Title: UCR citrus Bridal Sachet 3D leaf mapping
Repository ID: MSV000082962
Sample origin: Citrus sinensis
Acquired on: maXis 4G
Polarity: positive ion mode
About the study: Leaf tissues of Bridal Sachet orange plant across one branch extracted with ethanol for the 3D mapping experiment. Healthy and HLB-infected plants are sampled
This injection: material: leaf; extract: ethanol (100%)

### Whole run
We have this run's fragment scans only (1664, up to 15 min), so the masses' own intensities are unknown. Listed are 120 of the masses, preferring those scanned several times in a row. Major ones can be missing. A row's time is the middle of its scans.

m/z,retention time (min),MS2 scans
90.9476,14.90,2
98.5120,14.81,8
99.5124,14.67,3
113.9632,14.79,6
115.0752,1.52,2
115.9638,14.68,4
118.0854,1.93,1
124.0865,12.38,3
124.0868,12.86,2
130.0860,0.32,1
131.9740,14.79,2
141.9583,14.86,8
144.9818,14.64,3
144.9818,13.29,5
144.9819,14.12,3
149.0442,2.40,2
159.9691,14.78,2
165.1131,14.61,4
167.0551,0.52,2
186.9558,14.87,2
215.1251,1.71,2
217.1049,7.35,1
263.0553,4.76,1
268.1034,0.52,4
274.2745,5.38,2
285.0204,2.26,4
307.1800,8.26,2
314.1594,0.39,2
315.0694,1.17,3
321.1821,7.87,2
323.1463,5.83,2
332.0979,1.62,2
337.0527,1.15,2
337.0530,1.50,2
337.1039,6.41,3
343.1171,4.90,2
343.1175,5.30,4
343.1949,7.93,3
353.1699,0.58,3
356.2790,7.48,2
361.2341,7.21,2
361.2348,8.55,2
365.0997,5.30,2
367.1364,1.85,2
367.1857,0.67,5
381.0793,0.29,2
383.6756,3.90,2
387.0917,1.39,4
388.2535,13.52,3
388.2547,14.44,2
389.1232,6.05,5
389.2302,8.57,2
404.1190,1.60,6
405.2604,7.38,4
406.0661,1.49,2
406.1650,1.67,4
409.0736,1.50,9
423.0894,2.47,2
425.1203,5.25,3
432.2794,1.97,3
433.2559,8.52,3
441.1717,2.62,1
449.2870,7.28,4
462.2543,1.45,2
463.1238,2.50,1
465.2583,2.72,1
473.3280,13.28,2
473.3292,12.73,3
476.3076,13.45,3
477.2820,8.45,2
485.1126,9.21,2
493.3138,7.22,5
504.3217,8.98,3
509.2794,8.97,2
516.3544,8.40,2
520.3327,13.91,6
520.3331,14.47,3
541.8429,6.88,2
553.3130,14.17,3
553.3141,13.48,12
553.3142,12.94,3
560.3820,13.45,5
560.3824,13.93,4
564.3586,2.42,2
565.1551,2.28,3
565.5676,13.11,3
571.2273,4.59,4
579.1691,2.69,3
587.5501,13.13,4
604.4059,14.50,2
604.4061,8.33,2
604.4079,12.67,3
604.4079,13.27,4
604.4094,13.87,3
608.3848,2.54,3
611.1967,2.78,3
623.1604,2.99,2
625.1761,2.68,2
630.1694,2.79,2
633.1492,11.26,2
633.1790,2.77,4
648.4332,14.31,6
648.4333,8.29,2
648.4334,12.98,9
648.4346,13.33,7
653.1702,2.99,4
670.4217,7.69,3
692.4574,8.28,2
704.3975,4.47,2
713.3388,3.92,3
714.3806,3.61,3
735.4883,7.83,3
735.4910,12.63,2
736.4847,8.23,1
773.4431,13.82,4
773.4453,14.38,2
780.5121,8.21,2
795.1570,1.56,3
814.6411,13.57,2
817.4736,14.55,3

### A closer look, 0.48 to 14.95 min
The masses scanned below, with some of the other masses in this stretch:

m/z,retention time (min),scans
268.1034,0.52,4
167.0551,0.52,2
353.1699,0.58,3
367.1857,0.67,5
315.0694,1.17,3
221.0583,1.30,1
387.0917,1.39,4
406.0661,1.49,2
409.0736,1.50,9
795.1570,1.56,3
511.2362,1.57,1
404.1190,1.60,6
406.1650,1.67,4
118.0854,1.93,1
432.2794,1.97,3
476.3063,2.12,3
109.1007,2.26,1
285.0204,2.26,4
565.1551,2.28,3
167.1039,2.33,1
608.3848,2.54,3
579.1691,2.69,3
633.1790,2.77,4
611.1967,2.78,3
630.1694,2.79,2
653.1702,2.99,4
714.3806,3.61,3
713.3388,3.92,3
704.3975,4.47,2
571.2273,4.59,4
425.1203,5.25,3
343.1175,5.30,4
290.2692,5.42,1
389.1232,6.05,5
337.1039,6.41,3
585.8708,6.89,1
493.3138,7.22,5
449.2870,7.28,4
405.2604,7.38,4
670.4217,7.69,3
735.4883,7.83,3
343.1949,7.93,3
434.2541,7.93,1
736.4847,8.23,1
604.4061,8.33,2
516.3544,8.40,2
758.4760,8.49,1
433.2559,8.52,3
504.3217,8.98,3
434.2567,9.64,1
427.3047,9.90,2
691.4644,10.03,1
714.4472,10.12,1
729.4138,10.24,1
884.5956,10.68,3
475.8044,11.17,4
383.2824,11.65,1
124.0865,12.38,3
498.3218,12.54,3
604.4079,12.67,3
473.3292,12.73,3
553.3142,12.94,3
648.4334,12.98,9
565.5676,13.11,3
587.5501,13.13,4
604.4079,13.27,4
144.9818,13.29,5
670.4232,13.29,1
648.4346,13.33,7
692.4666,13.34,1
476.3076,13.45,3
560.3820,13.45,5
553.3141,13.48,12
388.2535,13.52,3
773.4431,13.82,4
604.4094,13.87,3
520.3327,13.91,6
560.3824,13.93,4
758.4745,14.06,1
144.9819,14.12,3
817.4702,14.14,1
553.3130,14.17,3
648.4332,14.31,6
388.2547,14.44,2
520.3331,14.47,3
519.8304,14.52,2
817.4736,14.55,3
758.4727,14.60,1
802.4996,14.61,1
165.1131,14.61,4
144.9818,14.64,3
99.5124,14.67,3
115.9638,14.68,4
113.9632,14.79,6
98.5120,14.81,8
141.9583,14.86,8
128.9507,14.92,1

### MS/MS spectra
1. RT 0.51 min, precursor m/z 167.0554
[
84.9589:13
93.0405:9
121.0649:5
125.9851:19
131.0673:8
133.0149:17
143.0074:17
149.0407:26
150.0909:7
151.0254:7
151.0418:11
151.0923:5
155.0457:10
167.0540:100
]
Tentative composition C5H11O6+. A better scan would help confirm this. Much of the strong signal is not assigned to this ion.

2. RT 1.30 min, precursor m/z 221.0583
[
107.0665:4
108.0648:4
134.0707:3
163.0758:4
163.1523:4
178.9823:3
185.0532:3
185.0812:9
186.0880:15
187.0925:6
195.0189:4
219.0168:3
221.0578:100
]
Ion formula C10H10ClN4+; adduct and structure open. A better scan would help confirm this.

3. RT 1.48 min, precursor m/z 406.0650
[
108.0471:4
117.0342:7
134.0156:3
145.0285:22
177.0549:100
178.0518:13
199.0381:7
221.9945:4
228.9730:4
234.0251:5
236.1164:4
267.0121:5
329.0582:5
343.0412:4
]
Candidate ion formulas, none certain: C14H17ClN3O9+, score 0.12. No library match.

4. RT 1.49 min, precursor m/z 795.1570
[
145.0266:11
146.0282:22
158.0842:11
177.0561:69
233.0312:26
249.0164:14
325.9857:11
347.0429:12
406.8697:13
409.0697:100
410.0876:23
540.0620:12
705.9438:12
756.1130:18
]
Likely O-Feruloylgalactaric acid, COc1cc(C=CC(=O)OC(C(=O)O)C(O)C(O)C(O)C(=O)O)ccc1O (C16H18O11, [2M+Na]+). Estimated probability 0.79. Likely class: Organooxygen compounds. This ion alone may not settle the call.

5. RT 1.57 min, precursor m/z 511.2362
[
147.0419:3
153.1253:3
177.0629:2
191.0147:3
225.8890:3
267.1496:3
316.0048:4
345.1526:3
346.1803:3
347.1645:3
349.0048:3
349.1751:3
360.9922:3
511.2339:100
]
Ion formula C20H40NaO13+; adduct and structure open. This ion alone may not settle the call.

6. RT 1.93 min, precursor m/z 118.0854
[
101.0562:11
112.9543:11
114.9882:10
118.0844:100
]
Tentative composition C5H12NO2+.

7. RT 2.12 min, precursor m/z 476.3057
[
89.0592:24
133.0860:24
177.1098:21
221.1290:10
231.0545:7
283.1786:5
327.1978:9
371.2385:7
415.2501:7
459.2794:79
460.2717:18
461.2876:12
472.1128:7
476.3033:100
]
Tentative composition C20H46NO11+. Estimated probability 0.65.
Assigned peaks: 89.0592 C4H9O2+; 327.1978 C14H31O8+ (loss of C6H15NO3); 415.2501 C18H39O10+ (loss of C2H7NO); 459.2794 C20H43O11+ (loss of NH3); 460.2717 C19H42NO11+ (loss of CH4); 476.3033 C20H46NO11+ (precursor)

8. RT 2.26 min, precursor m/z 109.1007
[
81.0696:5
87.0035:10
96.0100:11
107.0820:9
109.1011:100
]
Tentative composition C8H13+. A better scan would help confirm this.

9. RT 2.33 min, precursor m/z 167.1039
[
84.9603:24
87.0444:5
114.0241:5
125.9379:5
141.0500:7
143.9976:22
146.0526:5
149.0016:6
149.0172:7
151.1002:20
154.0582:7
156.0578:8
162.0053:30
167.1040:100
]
Reads as siloxane background ion. A better scan would help confirm this. Estimated probability 0.93.

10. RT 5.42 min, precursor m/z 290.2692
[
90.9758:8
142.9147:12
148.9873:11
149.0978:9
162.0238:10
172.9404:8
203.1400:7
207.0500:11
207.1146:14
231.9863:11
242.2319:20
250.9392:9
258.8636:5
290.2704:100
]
Ion formula C16H36NO3+; adduct and structure open. A better scan would help confirm this.

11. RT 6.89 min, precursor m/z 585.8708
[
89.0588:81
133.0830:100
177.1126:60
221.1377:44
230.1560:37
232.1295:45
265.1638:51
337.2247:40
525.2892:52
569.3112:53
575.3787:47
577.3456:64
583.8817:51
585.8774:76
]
By mass alone: 89.0588 C4H9O2+. No confident formula. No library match.

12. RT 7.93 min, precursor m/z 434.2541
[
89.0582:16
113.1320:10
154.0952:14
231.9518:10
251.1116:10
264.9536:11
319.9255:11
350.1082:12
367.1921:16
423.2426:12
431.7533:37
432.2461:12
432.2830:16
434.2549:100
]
By mass alone: 113.1320 C8H17+, 89.0582 C4H9O2+. No confident formula. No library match.

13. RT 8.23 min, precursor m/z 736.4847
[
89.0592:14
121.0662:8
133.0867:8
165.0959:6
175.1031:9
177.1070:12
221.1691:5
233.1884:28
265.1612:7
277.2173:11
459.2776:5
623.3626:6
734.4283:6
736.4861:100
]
By mass alone: 89.0592 C4H9O2+. No confident formula. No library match.

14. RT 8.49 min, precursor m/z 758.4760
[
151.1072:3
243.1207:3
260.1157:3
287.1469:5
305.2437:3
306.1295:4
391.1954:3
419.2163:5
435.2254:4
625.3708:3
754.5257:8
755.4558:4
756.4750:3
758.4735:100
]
No confident formula. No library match.

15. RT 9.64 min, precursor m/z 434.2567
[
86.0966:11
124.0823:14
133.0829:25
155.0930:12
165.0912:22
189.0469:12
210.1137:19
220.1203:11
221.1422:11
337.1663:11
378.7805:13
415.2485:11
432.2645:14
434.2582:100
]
By mass alone: 86.0966 C5H12N+. No confident formula. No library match.

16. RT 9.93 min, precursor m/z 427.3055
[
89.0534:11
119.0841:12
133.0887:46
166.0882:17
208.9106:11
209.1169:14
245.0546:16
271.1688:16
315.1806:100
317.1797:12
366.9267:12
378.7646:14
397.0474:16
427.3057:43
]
Ion formula C24H43O6+; adduct and structure open. This ion alone may not settle the call. Much of the strong signal is not assigned to this ion.

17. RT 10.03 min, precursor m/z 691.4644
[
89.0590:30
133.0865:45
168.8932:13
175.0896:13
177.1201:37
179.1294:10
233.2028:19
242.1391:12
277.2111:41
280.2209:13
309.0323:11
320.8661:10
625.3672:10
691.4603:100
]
Tentative composition C36H67O12+. A better scan would help confirm this.

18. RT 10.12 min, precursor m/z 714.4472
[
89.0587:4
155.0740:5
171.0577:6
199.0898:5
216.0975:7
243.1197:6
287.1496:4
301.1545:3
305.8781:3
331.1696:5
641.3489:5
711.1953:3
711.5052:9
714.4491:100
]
By mass alone: 89.0587 C4H9O2+. No confident formula. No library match.

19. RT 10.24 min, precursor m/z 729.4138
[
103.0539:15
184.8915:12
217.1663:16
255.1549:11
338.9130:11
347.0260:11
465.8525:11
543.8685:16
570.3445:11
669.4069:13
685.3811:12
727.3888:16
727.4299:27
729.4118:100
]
Ion formula C36H66KO12+; adduct and structure open. This ion alone may not settle the call.

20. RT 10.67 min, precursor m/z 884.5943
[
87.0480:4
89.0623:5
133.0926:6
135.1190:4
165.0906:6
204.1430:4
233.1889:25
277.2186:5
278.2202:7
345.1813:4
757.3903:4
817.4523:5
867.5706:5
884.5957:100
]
Neutral losses: NH3 to 867.5706. No confident formula. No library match.

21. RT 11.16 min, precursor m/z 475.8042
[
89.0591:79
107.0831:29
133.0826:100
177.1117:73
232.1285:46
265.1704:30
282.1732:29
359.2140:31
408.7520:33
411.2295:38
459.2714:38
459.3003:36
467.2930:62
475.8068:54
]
By mass alone: 89.0591 C4H9O2+. No confident formula. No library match.

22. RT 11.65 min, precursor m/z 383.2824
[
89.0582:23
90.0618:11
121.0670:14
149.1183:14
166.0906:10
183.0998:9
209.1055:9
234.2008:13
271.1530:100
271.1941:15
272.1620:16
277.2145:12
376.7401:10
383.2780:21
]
[M+H]+ of C22H38O5; best candidate, uncertain: Triton X-45(n=4), CC(C)(C)CC(C)(C)c1ccc(OCCOCCOCCOCCO)cc1. Estimated probability 0.59. Likely class: Benzene and substituted derivatives. A better scan would help confirm this.
Assigned peaks: 183.0998 C10H15O3+; 271.1530 C14H23O5+ (loss of C8H16); 277.2145 C18H29O2+ (loss of C4H10O3); 383.2780 C22H39O5+ (precursor)
Chance of each structure for C22H38O5 [M+H]+: 59% Triton X-45(n=4), CC(C)(C)CC(C)(C)c1ccc(OCCOCCOCCOCCO)cc1; 41% not listed

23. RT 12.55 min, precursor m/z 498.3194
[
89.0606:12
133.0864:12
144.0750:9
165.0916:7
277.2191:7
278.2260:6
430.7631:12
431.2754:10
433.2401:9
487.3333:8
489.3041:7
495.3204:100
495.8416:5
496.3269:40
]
By mass alone: 144.0750 C5H10N3O2+, 89.0606 C4H9O2+. No confident formula. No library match.

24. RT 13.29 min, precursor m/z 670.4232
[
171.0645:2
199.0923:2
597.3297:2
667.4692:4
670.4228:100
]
Ion formula C28H64NO16+; adduct and structure open. This ion alone may not settle the call.

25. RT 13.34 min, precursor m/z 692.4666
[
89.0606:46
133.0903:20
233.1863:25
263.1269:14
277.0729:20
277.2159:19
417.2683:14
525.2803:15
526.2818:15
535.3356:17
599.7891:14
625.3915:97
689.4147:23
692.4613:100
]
By mass alone: 89.0606 C4H9O2+. No confident formula. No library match.

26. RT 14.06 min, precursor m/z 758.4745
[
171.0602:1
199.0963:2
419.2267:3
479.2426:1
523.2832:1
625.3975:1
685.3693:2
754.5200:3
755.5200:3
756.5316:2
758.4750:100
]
Ion formula C32H72NO18+; adduct and structure open. This ion alone may not settle the call.

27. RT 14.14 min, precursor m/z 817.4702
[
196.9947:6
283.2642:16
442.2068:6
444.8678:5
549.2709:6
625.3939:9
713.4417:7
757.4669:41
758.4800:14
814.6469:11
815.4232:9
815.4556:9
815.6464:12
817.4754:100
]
Ion formula C40H74KO14+; adduct and structure open. This ion alone may not settle the call.

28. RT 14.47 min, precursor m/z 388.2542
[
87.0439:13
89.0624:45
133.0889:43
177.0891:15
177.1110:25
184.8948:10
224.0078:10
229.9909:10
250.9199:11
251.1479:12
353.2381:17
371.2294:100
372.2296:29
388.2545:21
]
Tentative composition C16H38NO9+. A better scan would help confirm this. Estimated probability 0.74.
Assigned peaks: 87.0439 C4H7O2+; 177.0891 C11H13O2+; 371.2294 C16H35O9+ (loss of NH3); 388.2545 C16H38NO9+ (precursor)

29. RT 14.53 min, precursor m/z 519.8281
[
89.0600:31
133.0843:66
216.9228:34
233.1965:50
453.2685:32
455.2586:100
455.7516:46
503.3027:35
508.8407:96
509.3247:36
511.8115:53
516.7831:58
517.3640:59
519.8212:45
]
By mass alone: 89.0600 C4H9O2+. No confident formula. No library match.

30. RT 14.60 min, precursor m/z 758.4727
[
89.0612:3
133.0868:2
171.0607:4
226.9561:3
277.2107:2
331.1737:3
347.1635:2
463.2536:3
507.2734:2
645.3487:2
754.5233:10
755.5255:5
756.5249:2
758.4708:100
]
Ion formula C32H72NO18+; adduct and structure open. This ion alone may not settle the call.

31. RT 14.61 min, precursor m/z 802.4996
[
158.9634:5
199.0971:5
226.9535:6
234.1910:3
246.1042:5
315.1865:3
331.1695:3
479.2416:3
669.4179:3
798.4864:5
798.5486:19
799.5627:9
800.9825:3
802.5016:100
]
No confident formula. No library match.

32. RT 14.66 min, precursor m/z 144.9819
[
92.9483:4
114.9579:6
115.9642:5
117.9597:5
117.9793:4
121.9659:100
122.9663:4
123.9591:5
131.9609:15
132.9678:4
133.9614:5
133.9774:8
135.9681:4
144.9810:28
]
Reads as inorganic or metal-containing ion. Estimated probability 0.80.

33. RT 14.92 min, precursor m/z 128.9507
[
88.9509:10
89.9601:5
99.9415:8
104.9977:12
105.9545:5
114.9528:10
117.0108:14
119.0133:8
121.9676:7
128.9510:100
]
Tentative composition C2H3Cl2O2+. A better scan would help confirm this.

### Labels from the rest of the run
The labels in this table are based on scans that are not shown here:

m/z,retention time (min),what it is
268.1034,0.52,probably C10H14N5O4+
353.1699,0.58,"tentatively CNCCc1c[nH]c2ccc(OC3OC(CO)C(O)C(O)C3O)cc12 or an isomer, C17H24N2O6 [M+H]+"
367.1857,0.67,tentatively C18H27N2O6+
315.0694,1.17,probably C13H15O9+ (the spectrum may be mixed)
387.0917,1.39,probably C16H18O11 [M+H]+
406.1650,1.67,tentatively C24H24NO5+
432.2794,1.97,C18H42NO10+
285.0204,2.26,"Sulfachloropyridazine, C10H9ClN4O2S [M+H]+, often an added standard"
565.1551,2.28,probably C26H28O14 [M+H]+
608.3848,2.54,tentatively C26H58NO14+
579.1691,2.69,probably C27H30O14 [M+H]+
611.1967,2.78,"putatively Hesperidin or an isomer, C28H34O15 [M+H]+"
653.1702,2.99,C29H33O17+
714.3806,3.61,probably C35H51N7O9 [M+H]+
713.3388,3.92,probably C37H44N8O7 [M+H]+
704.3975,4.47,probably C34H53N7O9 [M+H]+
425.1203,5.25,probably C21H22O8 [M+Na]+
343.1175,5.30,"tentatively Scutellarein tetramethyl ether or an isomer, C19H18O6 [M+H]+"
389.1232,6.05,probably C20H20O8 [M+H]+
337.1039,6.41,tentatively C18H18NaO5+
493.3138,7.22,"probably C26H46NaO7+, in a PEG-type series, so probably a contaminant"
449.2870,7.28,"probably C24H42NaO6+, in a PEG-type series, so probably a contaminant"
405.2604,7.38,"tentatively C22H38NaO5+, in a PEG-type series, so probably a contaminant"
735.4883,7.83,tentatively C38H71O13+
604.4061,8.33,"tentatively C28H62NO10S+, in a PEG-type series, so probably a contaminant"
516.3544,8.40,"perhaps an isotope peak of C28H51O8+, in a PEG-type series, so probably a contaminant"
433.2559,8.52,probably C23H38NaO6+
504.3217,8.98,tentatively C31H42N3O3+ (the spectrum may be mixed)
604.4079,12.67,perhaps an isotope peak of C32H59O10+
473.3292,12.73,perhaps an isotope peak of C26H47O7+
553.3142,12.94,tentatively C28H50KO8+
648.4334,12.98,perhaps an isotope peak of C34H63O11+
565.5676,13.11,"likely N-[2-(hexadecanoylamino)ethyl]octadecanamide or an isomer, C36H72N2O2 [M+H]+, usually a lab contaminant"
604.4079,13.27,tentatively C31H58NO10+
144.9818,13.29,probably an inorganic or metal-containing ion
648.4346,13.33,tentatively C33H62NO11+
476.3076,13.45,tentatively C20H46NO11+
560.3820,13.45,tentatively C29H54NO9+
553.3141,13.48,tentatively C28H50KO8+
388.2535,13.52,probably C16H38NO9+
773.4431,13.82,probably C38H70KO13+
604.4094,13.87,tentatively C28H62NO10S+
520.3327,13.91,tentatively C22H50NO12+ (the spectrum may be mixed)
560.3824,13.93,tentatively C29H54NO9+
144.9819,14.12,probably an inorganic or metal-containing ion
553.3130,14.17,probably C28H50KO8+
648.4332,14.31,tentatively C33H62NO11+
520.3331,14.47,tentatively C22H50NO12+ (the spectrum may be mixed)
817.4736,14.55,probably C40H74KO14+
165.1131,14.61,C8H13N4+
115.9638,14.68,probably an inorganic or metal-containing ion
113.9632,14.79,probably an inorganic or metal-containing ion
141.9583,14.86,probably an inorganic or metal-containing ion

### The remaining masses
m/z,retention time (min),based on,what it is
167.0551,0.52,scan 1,tentatively C5H11O6+ (the spectrum may be mixed)
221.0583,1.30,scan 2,probably C10H10ClN4+
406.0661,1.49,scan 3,not assigned
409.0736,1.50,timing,probably [M+Na]+ of the molecule that gives 795.1570 (likely O-Feruloylgalactaric acid)
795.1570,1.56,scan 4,"likely O-Feruloylgalactaric acid, C16H18O11 [2M+Na]+"
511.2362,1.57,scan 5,probably C20H40NaO13+
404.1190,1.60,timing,probably [M+NH4]+ of the molecule that gives 795.1570 (likely O-Feruloylgalactaric acid)
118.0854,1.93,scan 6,tentatively C5H12NO2+
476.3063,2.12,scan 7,tentatively C20H46NO11+
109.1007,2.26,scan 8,tentatively C8H13+
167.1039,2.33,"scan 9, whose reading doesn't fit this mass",not assigned
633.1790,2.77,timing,probably [M+Na]+ of the molecule that gives 611.1967 (putatively Hesperidin or an isomer)
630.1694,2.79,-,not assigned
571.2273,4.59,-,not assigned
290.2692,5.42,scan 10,probably C16H36NO3+
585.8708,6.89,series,"likely an ethoxylated polymer, in a series with steps of C2H4O"
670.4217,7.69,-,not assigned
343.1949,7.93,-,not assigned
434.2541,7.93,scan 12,not assigned
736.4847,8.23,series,"likely an ethoxylated polymer, in a series with steps of C2H4O"
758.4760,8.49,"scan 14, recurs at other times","not assigned (perhaps background, or a peak's tail)"
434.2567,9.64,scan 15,not assigned
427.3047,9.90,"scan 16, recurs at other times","probably C24H43O6+ (the spectrum may be mixed) (perhaps background, or a peak's tail)"
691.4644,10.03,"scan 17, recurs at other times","tentatively C36H67O12+ (perhaps background, or a peak's tail)"
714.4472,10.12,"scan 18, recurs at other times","not assigned (perhaps background, or a peak's tail)"
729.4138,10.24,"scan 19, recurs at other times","probably C36H66KO12+ (perhaps background, or a peak's tail)"
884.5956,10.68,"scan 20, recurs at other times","not assigned (perhaps background, or a peak's tail)"
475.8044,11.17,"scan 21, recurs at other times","not assigned (perhaps background, or a peak's tail)"
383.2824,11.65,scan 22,"tentatively Triton X-45(n=4), C22H38O5 [M+H]+, usually a lab contaminant"
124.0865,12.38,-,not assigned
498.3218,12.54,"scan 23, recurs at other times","not assigned (perhaps background, or a peak's tail)"
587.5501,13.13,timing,"probably [M+Na]+ of the molecule that gives 565.5676 (likely N-[2-(hexadecanoylamino)ethyl]octadecanamide or an isomer), usually a lab contaminant"
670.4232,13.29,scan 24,probably C28H64NO16+
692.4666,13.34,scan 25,not assigned
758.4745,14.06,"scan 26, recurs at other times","probably C32H72NO18+ (perhaps background, or a peak's tail)"
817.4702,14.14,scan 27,probably C40H74KO14+
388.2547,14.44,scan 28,tentatively C16H38NO9+
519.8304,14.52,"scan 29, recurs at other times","not assigned (perhaps background, or a peak's tail)"
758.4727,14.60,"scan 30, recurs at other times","probably C32H72NO18+ (perhaps background, or a peak's tail)"
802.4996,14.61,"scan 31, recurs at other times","not assigned (perhaps background, or a peak's tail)"
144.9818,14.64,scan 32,probably an inorganic or metal-containing ion
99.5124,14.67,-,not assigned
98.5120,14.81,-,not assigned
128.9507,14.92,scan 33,tentatively C2H3Cl2O2+

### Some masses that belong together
- At 1.56 min, 3 masses probably come from one molecule, likely O-Feruloylgalactaric acid (C16H18O11): 795.1570 [2M+Na]+, 409.0736 [M+Na]+ and 404.1190 [M+NH4]+.
- At 2.78 min, 2 masses probably come from one molecule, putatively Hesperidin or an isomer (C28H34O15): 611.1967 [M+H]+ and 633.1790 [M+Na]+.
- At 13.11 min, 2 masses probably come from one molecule, likely N-[2-(hexadecanoylamino)ethyl]octadecanamide or an isomer (C36H72N2O2), usually a lab contaminant: 565.5676 [M+H]+ and 587.5501 [M+Na]+.